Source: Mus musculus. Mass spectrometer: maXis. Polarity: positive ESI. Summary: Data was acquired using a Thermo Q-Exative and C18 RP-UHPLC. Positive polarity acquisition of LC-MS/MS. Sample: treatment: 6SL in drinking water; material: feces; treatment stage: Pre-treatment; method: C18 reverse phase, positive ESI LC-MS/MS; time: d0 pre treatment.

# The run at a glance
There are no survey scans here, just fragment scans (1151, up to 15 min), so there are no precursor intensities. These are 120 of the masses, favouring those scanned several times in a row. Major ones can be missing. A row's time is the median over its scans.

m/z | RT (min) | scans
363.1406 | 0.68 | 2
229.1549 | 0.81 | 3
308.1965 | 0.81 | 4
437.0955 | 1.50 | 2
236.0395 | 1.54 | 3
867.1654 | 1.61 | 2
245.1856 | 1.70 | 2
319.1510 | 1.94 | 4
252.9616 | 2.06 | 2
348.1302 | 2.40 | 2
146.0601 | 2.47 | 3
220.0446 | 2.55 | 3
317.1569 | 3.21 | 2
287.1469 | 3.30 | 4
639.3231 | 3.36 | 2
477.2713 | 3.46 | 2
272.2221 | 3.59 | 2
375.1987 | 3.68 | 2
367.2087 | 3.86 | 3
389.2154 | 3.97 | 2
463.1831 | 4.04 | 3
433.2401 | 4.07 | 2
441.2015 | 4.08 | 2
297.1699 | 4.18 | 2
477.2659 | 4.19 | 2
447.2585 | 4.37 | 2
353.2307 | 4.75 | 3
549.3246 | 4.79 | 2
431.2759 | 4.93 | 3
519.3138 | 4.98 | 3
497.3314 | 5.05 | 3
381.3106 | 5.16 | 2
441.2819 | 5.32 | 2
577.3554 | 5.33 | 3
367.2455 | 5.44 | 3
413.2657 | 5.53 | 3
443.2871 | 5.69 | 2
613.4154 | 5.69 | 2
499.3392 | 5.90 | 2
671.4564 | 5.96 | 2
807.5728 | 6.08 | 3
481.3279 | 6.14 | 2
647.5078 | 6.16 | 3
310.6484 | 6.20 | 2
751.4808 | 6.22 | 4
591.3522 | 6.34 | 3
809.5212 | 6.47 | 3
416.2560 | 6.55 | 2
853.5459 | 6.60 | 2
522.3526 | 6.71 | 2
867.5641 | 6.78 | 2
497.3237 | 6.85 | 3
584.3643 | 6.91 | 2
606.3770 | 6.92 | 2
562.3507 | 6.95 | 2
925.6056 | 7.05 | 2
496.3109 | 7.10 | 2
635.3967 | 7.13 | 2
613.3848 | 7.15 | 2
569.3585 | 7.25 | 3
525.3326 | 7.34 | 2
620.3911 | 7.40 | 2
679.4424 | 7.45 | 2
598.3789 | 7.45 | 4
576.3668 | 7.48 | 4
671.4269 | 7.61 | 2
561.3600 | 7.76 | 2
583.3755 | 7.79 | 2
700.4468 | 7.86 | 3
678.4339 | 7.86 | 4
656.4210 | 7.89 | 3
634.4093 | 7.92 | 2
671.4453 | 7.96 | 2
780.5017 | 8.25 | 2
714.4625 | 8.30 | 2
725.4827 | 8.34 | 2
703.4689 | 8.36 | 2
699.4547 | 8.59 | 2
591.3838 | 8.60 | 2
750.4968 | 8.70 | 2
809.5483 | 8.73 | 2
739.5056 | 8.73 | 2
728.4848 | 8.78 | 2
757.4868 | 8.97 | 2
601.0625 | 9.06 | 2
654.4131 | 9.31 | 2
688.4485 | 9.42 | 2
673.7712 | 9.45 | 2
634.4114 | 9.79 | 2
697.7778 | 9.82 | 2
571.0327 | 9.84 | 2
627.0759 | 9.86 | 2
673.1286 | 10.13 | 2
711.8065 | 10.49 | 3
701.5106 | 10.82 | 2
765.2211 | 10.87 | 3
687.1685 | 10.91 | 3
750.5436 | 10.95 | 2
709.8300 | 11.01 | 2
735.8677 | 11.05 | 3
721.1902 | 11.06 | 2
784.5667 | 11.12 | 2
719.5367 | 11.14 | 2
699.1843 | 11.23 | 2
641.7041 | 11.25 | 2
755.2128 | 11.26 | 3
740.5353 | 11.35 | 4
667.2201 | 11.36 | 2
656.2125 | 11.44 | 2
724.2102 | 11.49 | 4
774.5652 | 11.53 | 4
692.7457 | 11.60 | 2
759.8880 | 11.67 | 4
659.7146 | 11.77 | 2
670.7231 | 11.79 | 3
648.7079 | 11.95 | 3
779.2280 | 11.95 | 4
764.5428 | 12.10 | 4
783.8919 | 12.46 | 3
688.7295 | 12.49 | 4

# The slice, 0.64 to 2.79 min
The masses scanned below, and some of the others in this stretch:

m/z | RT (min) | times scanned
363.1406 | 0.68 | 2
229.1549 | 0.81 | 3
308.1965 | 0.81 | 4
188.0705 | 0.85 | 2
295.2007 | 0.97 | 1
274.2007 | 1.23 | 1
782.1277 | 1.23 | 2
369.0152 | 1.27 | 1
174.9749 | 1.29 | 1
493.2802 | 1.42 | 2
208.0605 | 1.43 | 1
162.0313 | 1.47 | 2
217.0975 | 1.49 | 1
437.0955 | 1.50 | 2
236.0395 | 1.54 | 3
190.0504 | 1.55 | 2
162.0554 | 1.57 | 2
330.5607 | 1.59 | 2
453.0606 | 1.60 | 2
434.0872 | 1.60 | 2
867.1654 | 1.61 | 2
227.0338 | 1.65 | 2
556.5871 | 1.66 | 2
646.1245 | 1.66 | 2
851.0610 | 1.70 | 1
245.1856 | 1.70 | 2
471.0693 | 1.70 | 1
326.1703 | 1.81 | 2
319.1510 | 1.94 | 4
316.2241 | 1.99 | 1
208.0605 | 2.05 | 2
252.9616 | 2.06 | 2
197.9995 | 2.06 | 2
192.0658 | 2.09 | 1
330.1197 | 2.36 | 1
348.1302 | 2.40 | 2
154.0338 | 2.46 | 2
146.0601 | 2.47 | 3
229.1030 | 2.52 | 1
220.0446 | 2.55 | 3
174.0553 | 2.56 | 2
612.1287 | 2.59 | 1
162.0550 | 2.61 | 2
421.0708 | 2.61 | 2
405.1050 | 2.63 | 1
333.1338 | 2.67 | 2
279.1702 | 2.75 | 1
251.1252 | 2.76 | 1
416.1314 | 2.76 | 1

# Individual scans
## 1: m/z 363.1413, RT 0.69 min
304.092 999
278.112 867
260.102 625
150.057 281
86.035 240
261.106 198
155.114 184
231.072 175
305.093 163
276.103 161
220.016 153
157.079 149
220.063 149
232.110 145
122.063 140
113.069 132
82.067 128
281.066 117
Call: Best ion formula, uncertain: C19H23O7+. The call may need more than this one scan. Much of the strong signal is not assigned to this ion.

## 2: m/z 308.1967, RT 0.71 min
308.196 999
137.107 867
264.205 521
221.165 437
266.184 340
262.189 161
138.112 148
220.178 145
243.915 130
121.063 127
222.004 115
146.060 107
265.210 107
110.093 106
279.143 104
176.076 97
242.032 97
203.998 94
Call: C16H26N3O3+; most likely C16H25N3O3 as [M+H]+. No structure assigned.
Peak formulas, by exact mass:
137.107 C8H13N2+
146.060 C9H8NO+
221.165 C13H21N2O+ loss of C3H5NO2
262.189 C15H24N3O+ loss of CH2O2
264.205 C15H26N3O+ loss of CO2
308.196 C16H26N3O3+ precursor

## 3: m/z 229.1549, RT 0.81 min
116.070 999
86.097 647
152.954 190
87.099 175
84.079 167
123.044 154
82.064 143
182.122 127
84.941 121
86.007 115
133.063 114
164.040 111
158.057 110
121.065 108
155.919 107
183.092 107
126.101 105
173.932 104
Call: C11H21N2O3+; most likely C11H20N2O3 as [M+H]+. No structure assigned. Likely class: Carboxylic acids and derivatives.
Possible structures for C11H20N2O3 [M+H]+ (probability):
H-Ile-Pro-OH, CCC(C)C(N)C(=O)N1CCCC1C(=O)O 0.15
Leucylproline, CC(C)CC(N)C(=O)N1CCCC1C(=O)O 0.04
other 0.81
Peak formulas, by exact mass:
82.064 C5H8N+
86.097 C5H12N+
116.070 C5H10NO2+
121.065 C8H9O+
123.044 C7H7O2+

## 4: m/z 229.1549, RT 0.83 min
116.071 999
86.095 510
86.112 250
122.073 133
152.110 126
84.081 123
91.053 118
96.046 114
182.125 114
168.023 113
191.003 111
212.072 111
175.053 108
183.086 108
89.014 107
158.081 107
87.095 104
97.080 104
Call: C11H21N2O3+; most likely C11H20N2O3 as [M+H]+. No structure assigned.

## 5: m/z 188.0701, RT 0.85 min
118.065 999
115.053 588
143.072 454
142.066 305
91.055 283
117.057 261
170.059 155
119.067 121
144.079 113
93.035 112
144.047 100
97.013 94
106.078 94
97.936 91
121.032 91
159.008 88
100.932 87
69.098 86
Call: Composition C11H10NO2+; not identified further. Likely class: Indoles and derivatives.
Peak formulas, by exact mass:
91.055 C7H7+ loss of C4H3NO2
115.053 C9H7+ loss of C2H3NO2
118.065 C8H8N+ loss of C3H2O2
142.066 C10H8N+ loss of CH2O2
170.059 C11H8NO+ loss of H2O

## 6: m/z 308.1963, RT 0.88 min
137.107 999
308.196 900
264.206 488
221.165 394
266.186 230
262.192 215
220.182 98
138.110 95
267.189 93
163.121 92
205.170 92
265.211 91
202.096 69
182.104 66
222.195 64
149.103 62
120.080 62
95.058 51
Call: C16H26N3O3+; most likely C16H25N3O3 as [M+H]+. No structure assigned. This scan alone may not settle the call.
Peak formulas, by exact mass:
120.080 C8H10N+
137.107 C8H13N2+
205.170 C13H21N2+
221.165 C13H21N2O+ loss of C3H5NO2
222.195 C13H24N3+ loss of C3H2O3
262.192 C15H24N3O+ loss of CH2O2
264.206 C15H26N3O+ loss of CO2
266.186 C14H24N3O2+ loss of C2H2O
308.196 C16H26N3O3+ precursor

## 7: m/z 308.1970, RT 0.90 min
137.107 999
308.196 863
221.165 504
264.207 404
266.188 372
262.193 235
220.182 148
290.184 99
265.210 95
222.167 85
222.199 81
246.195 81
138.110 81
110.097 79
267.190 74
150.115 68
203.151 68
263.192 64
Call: C16H26N3O3+; most likely C16H25N3O3 as [M+H]+. No structure assigned. This scan alone may not settle the call.
Peak formulas, by exact mass:
110.097 C7H12N+
137.107 C8H13N2+
221.165 C13H21N2O+ loss of C3H5NO2
246.195 C15H24N3+ loss of CH2O3
262.193 C15H24N3O+ loss of CH2O2
264.207 C15H26N3O+ loss of CO2
290.184 C16H24N3O2+ loss of H2O
308.196 C16H26N3O3+ precursor

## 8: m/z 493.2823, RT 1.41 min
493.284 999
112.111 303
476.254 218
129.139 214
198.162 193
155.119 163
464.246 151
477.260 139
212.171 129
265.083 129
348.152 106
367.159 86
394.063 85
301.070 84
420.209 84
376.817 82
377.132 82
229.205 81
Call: Best ion formula, uncertain: C28H37N4O4+. The call may need more than this one scan.
Possible structures for C28H36N4O4 [M+H]+ (probability):
O=C1C2c3cc(ccc3OC2c2ccc(O)cc2)C2CC(O)=NCCCN1CCCCNCCCN2 0.22
O=C1CC2NCCCNCCCCN(CCCN1)C(=O)C=Cc1ccc(O)c(c1)Oc1ccc2cc1 0.05
O=C1CC2NCCCNCCCCN(CCCN1)C(=O)C1c3c(cccc32)OC1c1ccc(O)cc1 0.03
other 0.70
Peak formulas, by exact mass:
112.111 C7H14N+
129.139 C7H17N2+
155.119 C8H15N2O+
476.254 C28H34N3O4+ loss of NH3
493.284 C28H37N4O4+ precursor

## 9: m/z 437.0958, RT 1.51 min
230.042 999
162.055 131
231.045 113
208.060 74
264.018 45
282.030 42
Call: Best ion formula, uncertain: C20H18N2NaO8+.
Peak formulas, by exact mass:
162.055 C9H8NO2+
208.060 C10H10NO4+
230.042 C10H9NNaO4+

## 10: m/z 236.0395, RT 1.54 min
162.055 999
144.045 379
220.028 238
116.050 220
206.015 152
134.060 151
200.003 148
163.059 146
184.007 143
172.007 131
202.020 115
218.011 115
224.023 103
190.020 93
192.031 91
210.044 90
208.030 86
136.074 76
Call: Candidate ion formulas, none certain: C8H11FNO4S+ 0.21. By mass alone: 116.050 C8H6N+.

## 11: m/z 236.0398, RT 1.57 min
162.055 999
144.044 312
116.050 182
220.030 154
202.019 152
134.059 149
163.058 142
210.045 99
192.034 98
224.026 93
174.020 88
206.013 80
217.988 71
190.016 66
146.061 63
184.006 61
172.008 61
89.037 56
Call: Candidate ion formulas, none certain: C8H11FNO4S+ 0.21.

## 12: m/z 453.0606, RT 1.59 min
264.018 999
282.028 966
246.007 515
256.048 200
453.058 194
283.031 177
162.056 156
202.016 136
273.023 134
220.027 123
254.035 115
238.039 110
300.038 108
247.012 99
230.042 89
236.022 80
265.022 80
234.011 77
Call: Candidate ion formulas, none certain: C18H17N2O10S+ 0.27.

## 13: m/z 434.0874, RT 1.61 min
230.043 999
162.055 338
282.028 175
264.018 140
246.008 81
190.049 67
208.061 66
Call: Candidate ion formulas, none certain: C15H20N3O10S+ 0.37.

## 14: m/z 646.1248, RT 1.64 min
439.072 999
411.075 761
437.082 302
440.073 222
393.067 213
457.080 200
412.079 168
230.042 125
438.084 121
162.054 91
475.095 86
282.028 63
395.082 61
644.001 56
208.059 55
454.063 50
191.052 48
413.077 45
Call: Candidate ion formulas, none certain: C25H28NO19+ 0.19.

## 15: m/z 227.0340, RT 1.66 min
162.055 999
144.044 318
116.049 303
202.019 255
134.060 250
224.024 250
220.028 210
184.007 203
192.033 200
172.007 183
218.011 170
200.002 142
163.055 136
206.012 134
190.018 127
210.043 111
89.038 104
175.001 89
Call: By mass alone: 89.038 C7H5+.

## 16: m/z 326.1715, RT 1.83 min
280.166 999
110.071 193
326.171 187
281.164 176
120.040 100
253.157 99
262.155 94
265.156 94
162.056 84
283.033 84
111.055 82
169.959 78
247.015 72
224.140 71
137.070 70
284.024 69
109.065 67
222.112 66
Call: Candidate ion formulas, none certain: C15H24N3O5+ 0.58. Top candidate: [M+H]+ of C15H23N3O5. If C15H24N3O5+: fragments: 280.166 C14H22N3O3+, 265.156 C14H21N2O3+, 262.155 C14H20N3O2+, 224.140 C11H18N3O2+, 222.112 C12H16NO3+, 137.070 C7H9N2O+, 111.055 C5H7N2O+, 110.071 C5H8N3+, 109.065 C7H9O+. Neutral losses: CH2O2 to 280.166.

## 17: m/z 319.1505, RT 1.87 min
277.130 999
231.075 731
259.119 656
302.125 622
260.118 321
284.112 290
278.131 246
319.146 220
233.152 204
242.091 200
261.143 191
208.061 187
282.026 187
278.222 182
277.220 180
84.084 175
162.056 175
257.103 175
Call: Best ion formula, uncertain: C14H19N6O3+. This scan alone may not settle the call.
Peak formulas, by exact mass:
162.056 C9H8NO2+
208.061 C11H6N5+
231.075 C12H11N2O3+ loss of C2H8N4
257.103 C13H13N4O2+ loss of CH6N2O
259.119 C13H15N4O2+ loss of CH4N2O
277.130 C13H17N4O3+ loss of CH2N2
284.112 C14H14N5O2+ loss of H2O + NH3
302.125 C14H16N5O3+ loss of NH3

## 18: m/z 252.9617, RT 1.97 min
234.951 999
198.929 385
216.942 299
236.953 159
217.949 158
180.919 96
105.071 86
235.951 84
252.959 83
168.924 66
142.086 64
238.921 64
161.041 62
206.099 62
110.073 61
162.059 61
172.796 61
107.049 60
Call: Reads as inorganic or metal-containing ion. This scan alone may not settle the call.

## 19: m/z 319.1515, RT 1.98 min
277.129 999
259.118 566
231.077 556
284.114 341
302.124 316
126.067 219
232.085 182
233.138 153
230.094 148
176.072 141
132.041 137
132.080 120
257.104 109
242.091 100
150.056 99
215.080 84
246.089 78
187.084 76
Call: Best ion formula, uncertain: C14H19N6O3+. This scan alone may not settle the call.
Peak formulas, by exact mass:
132.041 C3H6N3O3+
132.080 C9H10N+
150.056 C8H8NO2+
176.072 C10H10NO2+
187.084 C6H11N4O3+
230.094 C12H12N3O2+ loss of C2H7N3O
231.077 C12H11N2O3+ loss of C2H8N4
233.138 C12H17N4O+ loss of C2H2N2O2
242.091 C13H12N3O2+ loss of CH7N3O
257.104 C13H13N4O2+ loss of CH6N2O
259.118 C13H15N4O2+ loss of CH4N2O
277.129 C13H17N4O3+ loss of CH2N2
284.114 C14H14N5O2+ loss of H2O + NH3
302.124 C14H16N5O3+ loss of NH3

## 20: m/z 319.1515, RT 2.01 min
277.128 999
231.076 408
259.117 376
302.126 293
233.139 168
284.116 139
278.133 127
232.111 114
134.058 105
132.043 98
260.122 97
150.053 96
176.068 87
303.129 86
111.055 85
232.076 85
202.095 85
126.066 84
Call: Best ion formula, uncertain: C14H19N6O3+.
Peak formulas, by exact mass:
111.055 C5H7N2O+
126.066 C5H8N3O+
231.076 C12H11N2O3+ loss of C2H8N4
233.139 C12H17N4O+ loss of C2H2N2O2
259.117 C13H15N4O2+ loss of CH4N2O
277.128 C13H17N4O3+ loss of CH2N2
302.126 C14H16N5O3+ loss of NH3

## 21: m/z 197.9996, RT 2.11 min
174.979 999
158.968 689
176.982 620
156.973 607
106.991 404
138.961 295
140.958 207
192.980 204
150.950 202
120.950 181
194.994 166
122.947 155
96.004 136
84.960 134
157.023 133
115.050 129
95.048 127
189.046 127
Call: Reads as inorganic or metal-containing ion. This scan alone may not settle the call.

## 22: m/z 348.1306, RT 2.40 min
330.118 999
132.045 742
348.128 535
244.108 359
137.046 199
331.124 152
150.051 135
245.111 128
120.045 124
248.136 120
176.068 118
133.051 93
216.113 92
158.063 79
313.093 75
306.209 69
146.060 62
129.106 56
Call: Best ion formula, uncertain: C15H18N5O5+. Another ion of the same compound would help confirm this.
Peak formulas, by exact mass:
120.045 C7H6NO+
132.045 C8H6NO+
137.046 C5H5N4O+
146.060 C9H8NO+
150.051 C3H8N3O4+
216.113 C12H14N3O+
244.108 C13H14N3O2+
313.093 C15H13N4O4+ loss of H2O + NH3
330.118 C15H16N5O4+ loss of H2O
348.128 C15H18N5O5+ precursor

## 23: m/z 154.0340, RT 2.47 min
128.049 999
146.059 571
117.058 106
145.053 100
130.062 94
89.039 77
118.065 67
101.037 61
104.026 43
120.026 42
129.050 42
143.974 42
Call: By mass alone: 89.039 C7H5+.

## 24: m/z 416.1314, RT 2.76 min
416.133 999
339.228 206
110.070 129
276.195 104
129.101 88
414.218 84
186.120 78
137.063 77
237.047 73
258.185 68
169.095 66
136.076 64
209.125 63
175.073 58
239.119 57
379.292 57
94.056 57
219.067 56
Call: By mass alone: 136.076 C8H10NO+.

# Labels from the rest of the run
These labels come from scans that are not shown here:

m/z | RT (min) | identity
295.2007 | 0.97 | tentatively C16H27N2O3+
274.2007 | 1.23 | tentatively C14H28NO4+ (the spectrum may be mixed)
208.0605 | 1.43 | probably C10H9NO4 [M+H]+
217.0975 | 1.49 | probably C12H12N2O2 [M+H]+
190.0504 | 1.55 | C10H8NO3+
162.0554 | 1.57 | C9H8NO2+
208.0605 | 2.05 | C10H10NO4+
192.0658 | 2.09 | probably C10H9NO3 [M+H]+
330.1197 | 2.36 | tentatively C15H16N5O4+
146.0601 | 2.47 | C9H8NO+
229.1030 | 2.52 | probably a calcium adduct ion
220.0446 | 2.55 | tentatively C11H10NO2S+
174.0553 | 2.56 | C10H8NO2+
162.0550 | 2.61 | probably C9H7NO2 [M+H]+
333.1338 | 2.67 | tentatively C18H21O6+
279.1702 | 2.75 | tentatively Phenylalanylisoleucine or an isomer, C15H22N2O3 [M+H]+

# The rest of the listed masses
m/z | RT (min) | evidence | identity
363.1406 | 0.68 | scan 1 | tentatively C19H23O7+ (the spectrum may be mixed)
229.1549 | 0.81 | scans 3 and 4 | probably C11H20N2O3 [M+H]+
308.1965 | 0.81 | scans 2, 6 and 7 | probably C16H25N3O3 [M+H]+
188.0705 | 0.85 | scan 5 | C11H10NO2+
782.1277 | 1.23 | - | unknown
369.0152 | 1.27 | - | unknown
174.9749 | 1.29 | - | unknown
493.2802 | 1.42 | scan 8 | tentatively C28H37N4O4+
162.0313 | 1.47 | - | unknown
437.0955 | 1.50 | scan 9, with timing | probably [2M+Na]+ of the molecule that gives 208.0605 (C10H9NO4)
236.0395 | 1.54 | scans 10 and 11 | unknown
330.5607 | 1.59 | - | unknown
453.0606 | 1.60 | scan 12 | unknown
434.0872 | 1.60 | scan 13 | unknown
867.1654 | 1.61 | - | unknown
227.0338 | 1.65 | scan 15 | unknown
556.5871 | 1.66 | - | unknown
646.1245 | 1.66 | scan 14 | unknown
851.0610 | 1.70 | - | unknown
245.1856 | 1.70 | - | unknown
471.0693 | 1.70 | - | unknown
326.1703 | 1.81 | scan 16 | unknown
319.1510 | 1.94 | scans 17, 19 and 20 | tentatively C14H19N6O3+
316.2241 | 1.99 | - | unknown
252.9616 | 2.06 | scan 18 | probably an inorganic or metal-containing ion
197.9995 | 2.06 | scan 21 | probably an inorganic or metal-containing ion
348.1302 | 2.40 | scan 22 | tentatively C15H18N5O5+
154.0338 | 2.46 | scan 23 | unknown
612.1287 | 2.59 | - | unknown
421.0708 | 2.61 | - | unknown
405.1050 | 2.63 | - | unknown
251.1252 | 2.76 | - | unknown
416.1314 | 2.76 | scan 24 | unknown

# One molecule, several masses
- At 1.43 min, 2 masses probably come from one molecule, C10H9NO4: 208.0605 [M+H]+ and 437.0955 [2M+Na]+.